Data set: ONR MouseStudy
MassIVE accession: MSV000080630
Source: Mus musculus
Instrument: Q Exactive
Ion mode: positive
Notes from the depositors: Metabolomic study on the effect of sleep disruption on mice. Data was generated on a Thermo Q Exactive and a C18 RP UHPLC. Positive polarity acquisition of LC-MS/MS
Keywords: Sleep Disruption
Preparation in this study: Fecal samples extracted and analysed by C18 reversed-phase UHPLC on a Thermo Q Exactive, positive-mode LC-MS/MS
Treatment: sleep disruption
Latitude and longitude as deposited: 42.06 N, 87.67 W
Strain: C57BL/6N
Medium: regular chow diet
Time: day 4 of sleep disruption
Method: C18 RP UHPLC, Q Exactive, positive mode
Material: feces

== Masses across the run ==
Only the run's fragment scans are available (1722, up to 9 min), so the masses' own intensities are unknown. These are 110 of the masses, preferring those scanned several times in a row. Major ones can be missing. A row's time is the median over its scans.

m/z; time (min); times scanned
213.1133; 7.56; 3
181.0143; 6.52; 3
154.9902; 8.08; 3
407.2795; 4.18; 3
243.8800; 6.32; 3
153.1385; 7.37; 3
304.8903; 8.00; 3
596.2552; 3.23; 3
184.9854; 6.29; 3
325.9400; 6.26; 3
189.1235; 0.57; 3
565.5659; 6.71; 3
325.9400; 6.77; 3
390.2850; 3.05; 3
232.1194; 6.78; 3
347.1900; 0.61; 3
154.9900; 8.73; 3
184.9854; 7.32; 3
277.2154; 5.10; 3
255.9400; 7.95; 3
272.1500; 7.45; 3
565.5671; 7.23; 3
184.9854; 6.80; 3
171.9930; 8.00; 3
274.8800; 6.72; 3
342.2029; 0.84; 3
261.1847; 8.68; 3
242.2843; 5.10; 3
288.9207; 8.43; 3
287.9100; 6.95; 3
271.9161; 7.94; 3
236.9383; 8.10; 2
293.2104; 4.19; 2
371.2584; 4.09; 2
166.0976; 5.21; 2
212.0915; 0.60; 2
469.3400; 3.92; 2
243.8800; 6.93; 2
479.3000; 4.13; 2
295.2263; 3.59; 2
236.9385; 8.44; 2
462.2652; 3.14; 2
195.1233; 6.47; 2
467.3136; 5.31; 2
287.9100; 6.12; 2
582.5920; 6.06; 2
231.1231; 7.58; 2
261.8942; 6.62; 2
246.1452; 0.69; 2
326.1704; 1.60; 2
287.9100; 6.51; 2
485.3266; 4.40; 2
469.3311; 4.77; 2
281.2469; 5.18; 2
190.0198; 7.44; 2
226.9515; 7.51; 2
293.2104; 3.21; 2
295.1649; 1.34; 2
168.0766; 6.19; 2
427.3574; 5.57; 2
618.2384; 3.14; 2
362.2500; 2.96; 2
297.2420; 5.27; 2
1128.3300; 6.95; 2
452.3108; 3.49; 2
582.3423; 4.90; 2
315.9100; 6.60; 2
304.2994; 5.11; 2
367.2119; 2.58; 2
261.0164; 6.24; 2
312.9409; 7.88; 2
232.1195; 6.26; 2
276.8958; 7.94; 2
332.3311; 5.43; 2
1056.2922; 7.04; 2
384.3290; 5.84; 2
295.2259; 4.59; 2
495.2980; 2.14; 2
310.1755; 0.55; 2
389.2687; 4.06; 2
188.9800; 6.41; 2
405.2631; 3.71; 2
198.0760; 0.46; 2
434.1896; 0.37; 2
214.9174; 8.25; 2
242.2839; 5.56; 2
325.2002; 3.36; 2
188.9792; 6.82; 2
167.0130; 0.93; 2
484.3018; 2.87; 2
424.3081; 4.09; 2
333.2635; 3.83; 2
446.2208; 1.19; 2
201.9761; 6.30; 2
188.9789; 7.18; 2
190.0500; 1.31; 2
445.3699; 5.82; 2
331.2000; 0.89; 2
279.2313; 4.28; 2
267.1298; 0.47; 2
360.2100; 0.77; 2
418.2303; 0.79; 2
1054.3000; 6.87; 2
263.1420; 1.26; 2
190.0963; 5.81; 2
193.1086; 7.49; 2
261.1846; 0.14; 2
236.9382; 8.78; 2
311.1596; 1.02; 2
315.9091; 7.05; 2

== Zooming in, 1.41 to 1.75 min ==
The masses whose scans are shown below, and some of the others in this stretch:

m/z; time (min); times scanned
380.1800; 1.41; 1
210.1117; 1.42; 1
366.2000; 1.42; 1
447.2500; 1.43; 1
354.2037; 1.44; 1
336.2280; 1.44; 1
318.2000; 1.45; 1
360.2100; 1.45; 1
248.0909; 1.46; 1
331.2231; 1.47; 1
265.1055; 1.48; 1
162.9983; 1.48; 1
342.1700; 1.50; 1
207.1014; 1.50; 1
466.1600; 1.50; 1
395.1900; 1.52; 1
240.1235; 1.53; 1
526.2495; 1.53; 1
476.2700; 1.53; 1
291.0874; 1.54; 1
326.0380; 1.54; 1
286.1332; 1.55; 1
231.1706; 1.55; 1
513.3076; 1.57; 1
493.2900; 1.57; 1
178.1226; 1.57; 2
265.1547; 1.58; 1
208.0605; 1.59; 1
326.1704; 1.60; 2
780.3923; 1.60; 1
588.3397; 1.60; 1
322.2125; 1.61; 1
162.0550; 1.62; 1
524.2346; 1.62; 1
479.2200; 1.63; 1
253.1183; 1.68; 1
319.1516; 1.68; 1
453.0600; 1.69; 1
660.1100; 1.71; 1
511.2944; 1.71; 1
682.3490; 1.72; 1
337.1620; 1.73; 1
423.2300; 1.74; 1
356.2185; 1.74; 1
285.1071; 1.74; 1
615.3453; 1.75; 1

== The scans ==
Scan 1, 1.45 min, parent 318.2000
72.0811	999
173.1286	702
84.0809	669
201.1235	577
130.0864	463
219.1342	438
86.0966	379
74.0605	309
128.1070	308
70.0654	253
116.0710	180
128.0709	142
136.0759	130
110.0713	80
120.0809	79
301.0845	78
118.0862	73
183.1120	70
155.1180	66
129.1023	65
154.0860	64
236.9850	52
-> Ion formula probably C14H28N3O5+. A better scan would help confirm this. Estimated probability 0.60.
Ranked candidates for C14H27N3O5 [M+H]+: Val-Thr-Val, CC(C)C(N)C(=O)NC(C(=O)NC(C(=O)O)C(C)C)C(C)O: 0.14; none of these: 0.86

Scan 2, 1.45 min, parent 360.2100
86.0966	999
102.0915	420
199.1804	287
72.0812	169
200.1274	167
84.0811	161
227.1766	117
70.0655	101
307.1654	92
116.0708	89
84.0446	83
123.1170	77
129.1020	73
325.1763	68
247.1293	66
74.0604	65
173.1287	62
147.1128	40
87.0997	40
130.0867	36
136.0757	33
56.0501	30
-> Assigned product ions: 199.1804 C11H23N2O+, 102.0915 C5H12NO+, 86.0966 C5H12N+. Tentatively Leu-Ile-Asp, CCC(C)C(NC(=O)C(N)CC(C)C)C(=O)NC(CC(=O)O)C(=O)O or a related isomer (C16H29N3O6, [M+H]+). Estimated probability 0.51.

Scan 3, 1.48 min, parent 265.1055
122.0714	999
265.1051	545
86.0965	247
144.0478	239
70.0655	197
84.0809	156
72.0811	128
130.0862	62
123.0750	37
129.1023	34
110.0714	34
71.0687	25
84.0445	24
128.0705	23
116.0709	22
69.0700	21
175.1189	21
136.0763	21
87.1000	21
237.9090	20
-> Low-mass fragments fit 86.0965 C5H12N+, 84.0809 C5H10N+, 72.0811 C4H10N+, 70.0655 C4H8N+. Often a marker: 86.0965 (leucine or isoleucine immonium), 84.0809 (lysine or pipecolate immonium), 70.0655 (proline immonium); isomers are possible.

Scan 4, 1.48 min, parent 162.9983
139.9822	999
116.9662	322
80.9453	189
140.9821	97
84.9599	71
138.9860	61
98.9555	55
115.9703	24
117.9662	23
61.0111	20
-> Reads as inorganic or metal-containing ion. Estimated probability 0.80.

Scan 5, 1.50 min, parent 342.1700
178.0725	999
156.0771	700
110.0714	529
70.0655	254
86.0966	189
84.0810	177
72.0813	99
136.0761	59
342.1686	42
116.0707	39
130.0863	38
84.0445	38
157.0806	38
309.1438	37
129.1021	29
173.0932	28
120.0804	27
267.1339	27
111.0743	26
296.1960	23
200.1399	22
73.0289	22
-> Ion formula probably C20H24NO4+. The call may need more than this one scan.

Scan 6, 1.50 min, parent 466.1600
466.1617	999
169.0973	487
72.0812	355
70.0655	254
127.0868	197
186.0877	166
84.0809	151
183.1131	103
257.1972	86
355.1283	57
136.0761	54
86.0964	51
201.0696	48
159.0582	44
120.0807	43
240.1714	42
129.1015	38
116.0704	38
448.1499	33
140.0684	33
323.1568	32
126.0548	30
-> Low-mass fragments fit 120.0807 C8H10N+, 86.0964 C5H12N+, 84.0809 C5H10N+, 72.0812 C4H10N+, 70.0655 C4H8N+. Often a marker: 84.0809 (lysine or pipecolate immonium), 70.0655 (proline immonium); isomers are possible.

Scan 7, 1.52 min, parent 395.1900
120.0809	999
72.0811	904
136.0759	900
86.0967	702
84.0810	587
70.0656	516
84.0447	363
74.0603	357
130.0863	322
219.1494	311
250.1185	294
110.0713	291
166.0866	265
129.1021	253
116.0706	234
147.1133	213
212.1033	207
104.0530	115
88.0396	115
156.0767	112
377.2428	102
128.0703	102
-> Ion formula probably C18H27N4O6+. A better scan would help confirm this. Estimated probability 0.73.
Ranked candidates for C18H26N4O6 [M+H]+: Val-Asn-Tyr, CC(C)C(N)C(=O)NC(CC(N)=O)C(=O)NC(Cc1ccc(O)cc1)C(=O)O: 0.20; none of these: 0.80

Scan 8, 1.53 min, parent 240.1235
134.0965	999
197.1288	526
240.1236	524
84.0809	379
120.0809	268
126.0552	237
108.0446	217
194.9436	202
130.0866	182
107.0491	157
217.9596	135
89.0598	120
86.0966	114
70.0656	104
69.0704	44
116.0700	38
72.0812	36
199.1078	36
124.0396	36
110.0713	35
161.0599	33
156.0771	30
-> C12H18NO4+; most likely C12H17NO4 as [M+H]+. No structure assigned. A better scan would help confirm this. Estimated probability 0.88.

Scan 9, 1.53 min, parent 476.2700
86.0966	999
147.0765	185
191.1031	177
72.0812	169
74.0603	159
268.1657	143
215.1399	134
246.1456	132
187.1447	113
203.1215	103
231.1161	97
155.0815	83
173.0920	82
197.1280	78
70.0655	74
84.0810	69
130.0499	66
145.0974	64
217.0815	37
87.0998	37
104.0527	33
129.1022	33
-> Low-mass fragments fit 86.0966 C5H12N+, 84.0810 C5H10N+, 74.0603 C3H8NO+, 72.0812 C4H10N+, 70.0655 C4H8N+. Often a marker: 86.0966 (leucine or isoleucine immonium); isomers are possible.

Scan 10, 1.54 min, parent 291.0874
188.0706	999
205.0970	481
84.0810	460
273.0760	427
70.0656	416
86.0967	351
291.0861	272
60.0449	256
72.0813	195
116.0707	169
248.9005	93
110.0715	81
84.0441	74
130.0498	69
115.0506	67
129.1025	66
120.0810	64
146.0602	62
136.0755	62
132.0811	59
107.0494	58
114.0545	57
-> Tentative formulas, best first: C13H17ClN2NaO2+ 0.10. Precursor loses H2O to 273.0760. Low-mass fragments fit 86.0967 C5H12N+, 84.0810 C5H10N+, 72.0813 C4H10N+, 70.0656 C4H8N+, 60.0449 C2H6NO+. Often a marker: 86.0967 (leucine or isoleucine immonium), 84.0810 (lysine or pipecolate immonium), 70.0656 (proline immonium); isomers are possible.

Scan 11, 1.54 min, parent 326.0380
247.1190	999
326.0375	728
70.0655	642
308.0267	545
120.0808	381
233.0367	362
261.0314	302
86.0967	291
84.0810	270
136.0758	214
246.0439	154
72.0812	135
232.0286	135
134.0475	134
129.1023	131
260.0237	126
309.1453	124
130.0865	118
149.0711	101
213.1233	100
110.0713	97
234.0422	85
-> Peaks explained: 308.0267 C11H10N5O2S2+, 120.0808 C8H10N+, 70.0655 C4H8N+. Ion formula C11H12N5O3S2+; adduct and structure open. Estimated probability 0.96.

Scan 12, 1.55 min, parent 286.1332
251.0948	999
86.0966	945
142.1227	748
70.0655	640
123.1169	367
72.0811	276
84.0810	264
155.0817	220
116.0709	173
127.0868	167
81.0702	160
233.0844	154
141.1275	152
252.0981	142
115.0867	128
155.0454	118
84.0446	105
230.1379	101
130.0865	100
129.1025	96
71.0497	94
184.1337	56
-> Tentative formulas, best first: C11H20N5O2S+ 0.14. Precursor loses H2O + NH3 to 251.0948. Low-mass fragments fit 123.1169 C9H15+, 86.0966 C5H12N+, 84.0810 C5H10N+, 72.0811 C4H10N+, 70.0655 C4H8N+. Often a marker: 86.0966 (leucine or isoleucine immonium), 84.0810 (lysine or pipecolate immonium), 70.0655 (proline immonium); isomers are possible.

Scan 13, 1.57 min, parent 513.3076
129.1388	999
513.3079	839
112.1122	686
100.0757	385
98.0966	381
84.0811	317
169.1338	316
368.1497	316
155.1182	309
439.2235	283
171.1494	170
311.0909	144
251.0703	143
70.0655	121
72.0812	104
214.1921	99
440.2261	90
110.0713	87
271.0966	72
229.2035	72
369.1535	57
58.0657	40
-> Low-mass fragments fit 129.1388 C7H17N2+, 112.1122 C7H14N+, 98.0966 C6H12N+, 84.0811 C5H10N+, 70.0655 C4H8N+. Often a marker: 84.0811 (lysine or pipecolate immonium); isomers are possible.

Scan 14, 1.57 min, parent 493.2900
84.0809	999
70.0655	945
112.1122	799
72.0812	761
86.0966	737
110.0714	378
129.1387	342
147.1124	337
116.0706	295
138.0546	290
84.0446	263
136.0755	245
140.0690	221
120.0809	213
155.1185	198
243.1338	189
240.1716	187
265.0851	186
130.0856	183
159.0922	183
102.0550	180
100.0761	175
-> Low-mass fragments fit 112.1122 C7H14N+, 86.0966 C5H12N+, 84.0809 C5H10N+, 72.0812 C4H10N+, 70.0655 C4H8N+. Often a marker: 86.0966 (leucine or isoleucine immonium), 84.0809 (lysine or pipecolate immonium), 70.0655 (proline immonium); isomers are possible.

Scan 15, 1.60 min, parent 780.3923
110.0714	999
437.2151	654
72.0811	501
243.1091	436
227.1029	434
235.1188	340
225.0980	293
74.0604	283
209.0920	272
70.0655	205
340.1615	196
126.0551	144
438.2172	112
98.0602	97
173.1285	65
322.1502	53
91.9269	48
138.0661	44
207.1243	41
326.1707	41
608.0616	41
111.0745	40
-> Ion formula probably C34H54N9O12+. Estimated probability 0.69.
Ranked candidates for C34H53N9O12 [M+H]+: CC(=O)NC(C(=O)NC(C(=O)NC(C(=O)N1CCCC1C(=O)N1CCCC1C(=O)NC(Cc1cnc[nH]1)C(=O)NC(CO)C(=O)O)C(C)C)C(C)O)C(C)O (in silico): 0.16; none of these: 0.84

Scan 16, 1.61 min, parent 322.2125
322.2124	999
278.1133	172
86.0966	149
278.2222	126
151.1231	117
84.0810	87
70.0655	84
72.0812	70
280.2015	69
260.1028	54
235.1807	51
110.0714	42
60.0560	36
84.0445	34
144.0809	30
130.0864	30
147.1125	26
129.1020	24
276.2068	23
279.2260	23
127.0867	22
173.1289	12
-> C17H28N3O3+; most likely C17H27N3O3 as [M+H]+. No structure assigned. Estimated probability 0.74.

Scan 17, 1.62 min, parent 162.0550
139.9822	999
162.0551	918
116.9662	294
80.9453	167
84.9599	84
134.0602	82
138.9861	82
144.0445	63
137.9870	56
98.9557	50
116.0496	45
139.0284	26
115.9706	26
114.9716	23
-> Ion formula C9H8NO2+; adduct and structure open. May be an in-source fragment. Some main peaks are unassigned, so the spectrum may be mixed.

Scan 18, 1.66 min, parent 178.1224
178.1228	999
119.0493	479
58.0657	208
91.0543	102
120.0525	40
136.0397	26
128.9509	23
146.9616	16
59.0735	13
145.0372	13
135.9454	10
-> Likely trimethyl(phenacyl)azanium, C[N+](C)(C)CC(=O)c1ccccc1 (C11H16NO, [M]+). A better scan would help confirm this. Estimated probability 0.72.
Ranked candidates for C11H16NO [M]+: trimethyl(phenacyl)azanium, C[N+](C)(C)CC(=O)c1ccccc1: 0.72; none of these: 0.28

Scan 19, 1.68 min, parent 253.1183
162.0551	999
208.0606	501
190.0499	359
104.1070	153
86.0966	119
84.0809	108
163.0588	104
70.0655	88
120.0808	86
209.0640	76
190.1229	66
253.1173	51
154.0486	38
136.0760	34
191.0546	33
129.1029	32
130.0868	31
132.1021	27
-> Fragments: 208.0606 C10H10NO4+, 190.0499 C10H8NO3+, 162.0551 C9H8NO2+. C12H17N2O4+; most likely C12H13NO4 as [M+NH4]+. No structure assigned. Estimated probability 0.86.

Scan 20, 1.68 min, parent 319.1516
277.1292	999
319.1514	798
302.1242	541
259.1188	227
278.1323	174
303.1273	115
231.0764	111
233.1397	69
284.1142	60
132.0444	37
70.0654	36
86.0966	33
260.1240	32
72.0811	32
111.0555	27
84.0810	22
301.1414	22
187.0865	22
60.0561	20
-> Ion formula probably C14H19N6O3+. A better scan would help confirm this. Estimated probability 0.74.

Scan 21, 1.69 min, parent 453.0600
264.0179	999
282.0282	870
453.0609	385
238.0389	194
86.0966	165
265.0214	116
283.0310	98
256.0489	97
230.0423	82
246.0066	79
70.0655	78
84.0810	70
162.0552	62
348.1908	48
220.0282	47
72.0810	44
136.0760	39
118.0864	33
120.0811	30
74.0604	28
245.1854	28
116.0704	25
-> Tentative formulas, best first: C18H17N2O10S+ 0.21. Low-mass fragments fit 86.0966 C5H12N+, 84.0810 C5H10N+, 70.0655 C4H8N+. Often a marker: 86.0966 (leucine or isoleucine immonium); isomers are possible.

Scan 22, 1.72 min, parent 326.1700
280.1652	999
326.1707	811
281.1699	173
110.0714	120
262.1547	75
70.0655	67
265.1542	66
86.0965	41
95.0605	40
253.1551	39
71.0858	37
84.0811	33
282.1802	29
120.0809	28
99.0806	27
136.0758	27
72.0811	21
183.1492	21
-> Fragment formulas: 280.1652 C14H22N3O3+, 265.1542 C14H21N2O3+, 262.1547 C14H20N3O2+, 110.0714 C5H8N3+, 86.0965 C5H12N+, 70.0655 C4H8N+. C15H24N3O5+; most likely C15H23N3O5 as [M+H]+. No structure assigned. Estimated probability 0.81.
Ranked candidates for C15H23N3O5 [M+H]+: O=C(O)CCCCCCCC(=O)NC(Cc1cnc[nH]1)C(=O)O (in silico): 0.20; none of these: 0.80

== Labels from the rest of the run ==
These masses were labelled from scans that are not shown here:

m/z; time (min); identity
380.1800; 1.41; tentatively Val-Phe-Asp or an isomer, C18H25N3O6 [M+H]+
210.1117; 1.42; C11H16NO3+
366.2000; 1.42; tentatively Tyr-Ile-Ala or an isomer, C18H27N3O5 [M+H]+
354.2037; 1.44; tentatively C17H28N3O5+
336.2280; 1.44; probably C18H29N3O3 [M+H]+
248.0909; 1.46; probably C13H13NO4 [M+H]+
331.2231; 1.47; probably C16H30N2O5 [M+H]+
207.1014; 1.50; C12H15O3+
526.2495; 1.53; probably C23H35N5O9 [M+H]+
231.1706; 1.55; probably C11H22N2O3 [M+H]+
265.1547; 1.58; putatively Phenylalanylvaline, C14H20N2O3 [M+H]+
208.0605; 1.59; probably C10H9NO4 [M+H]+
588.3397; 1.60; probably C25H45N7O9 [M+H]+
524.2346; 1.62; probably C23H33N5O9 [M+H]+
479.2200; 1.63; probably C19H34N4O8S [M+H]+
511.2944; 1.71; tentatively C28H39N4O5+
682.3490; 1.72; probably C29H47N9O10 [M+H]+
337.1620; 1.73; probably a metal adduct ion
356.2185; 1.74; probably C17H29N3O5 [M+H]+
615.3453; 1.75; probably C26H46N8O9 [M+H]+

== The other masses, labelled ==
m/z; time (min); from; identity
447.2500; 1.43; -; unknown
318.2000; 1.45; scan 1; tentatively C14H28N3O5+
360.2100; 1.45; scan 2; tentatively Leu-Ile-Asp or an isomer, C16H29N3O6 [M+H]+
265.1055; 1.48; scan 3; unknown
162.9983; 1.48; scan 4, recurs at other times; probably an inorganic or metal-containing ion (perhaps background, or a peak's tail)
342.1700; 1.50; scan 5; tentatively C20H24NO4+
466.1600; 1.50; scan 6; unknown
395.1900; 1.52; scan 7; tentatively C18H27N4O6+
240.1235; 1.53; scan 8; probably C12H17NO4 [M+H]+
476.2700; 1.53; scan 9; unknown
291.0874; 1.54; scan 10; unknown
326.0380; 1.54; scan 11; C11H12N5O3S2+
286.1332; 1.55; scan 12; unknown
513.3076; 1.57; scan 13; unknown
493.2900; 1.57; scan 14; unknown
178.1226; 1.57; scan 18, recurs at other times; likely trimethyl(phenacyl)azanium, C11H16NO [M]+ (perhaps background, or a peak's tail)
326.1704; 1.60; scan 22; probably C15H23N3O5 [M+H]+
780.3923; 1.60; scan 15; tentatively C34H54N9O12+
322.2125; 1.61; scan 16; probably C17H27N3O3 [M+H]+
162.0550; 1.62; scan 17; probably C9H8NO2+ (the spectrum may be mixed)
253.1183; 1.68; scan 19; probably C12H13NO4 [M+NH4]+
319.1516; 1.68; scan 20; tentatively C14H19N6O3+
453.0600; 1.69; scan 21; unknown
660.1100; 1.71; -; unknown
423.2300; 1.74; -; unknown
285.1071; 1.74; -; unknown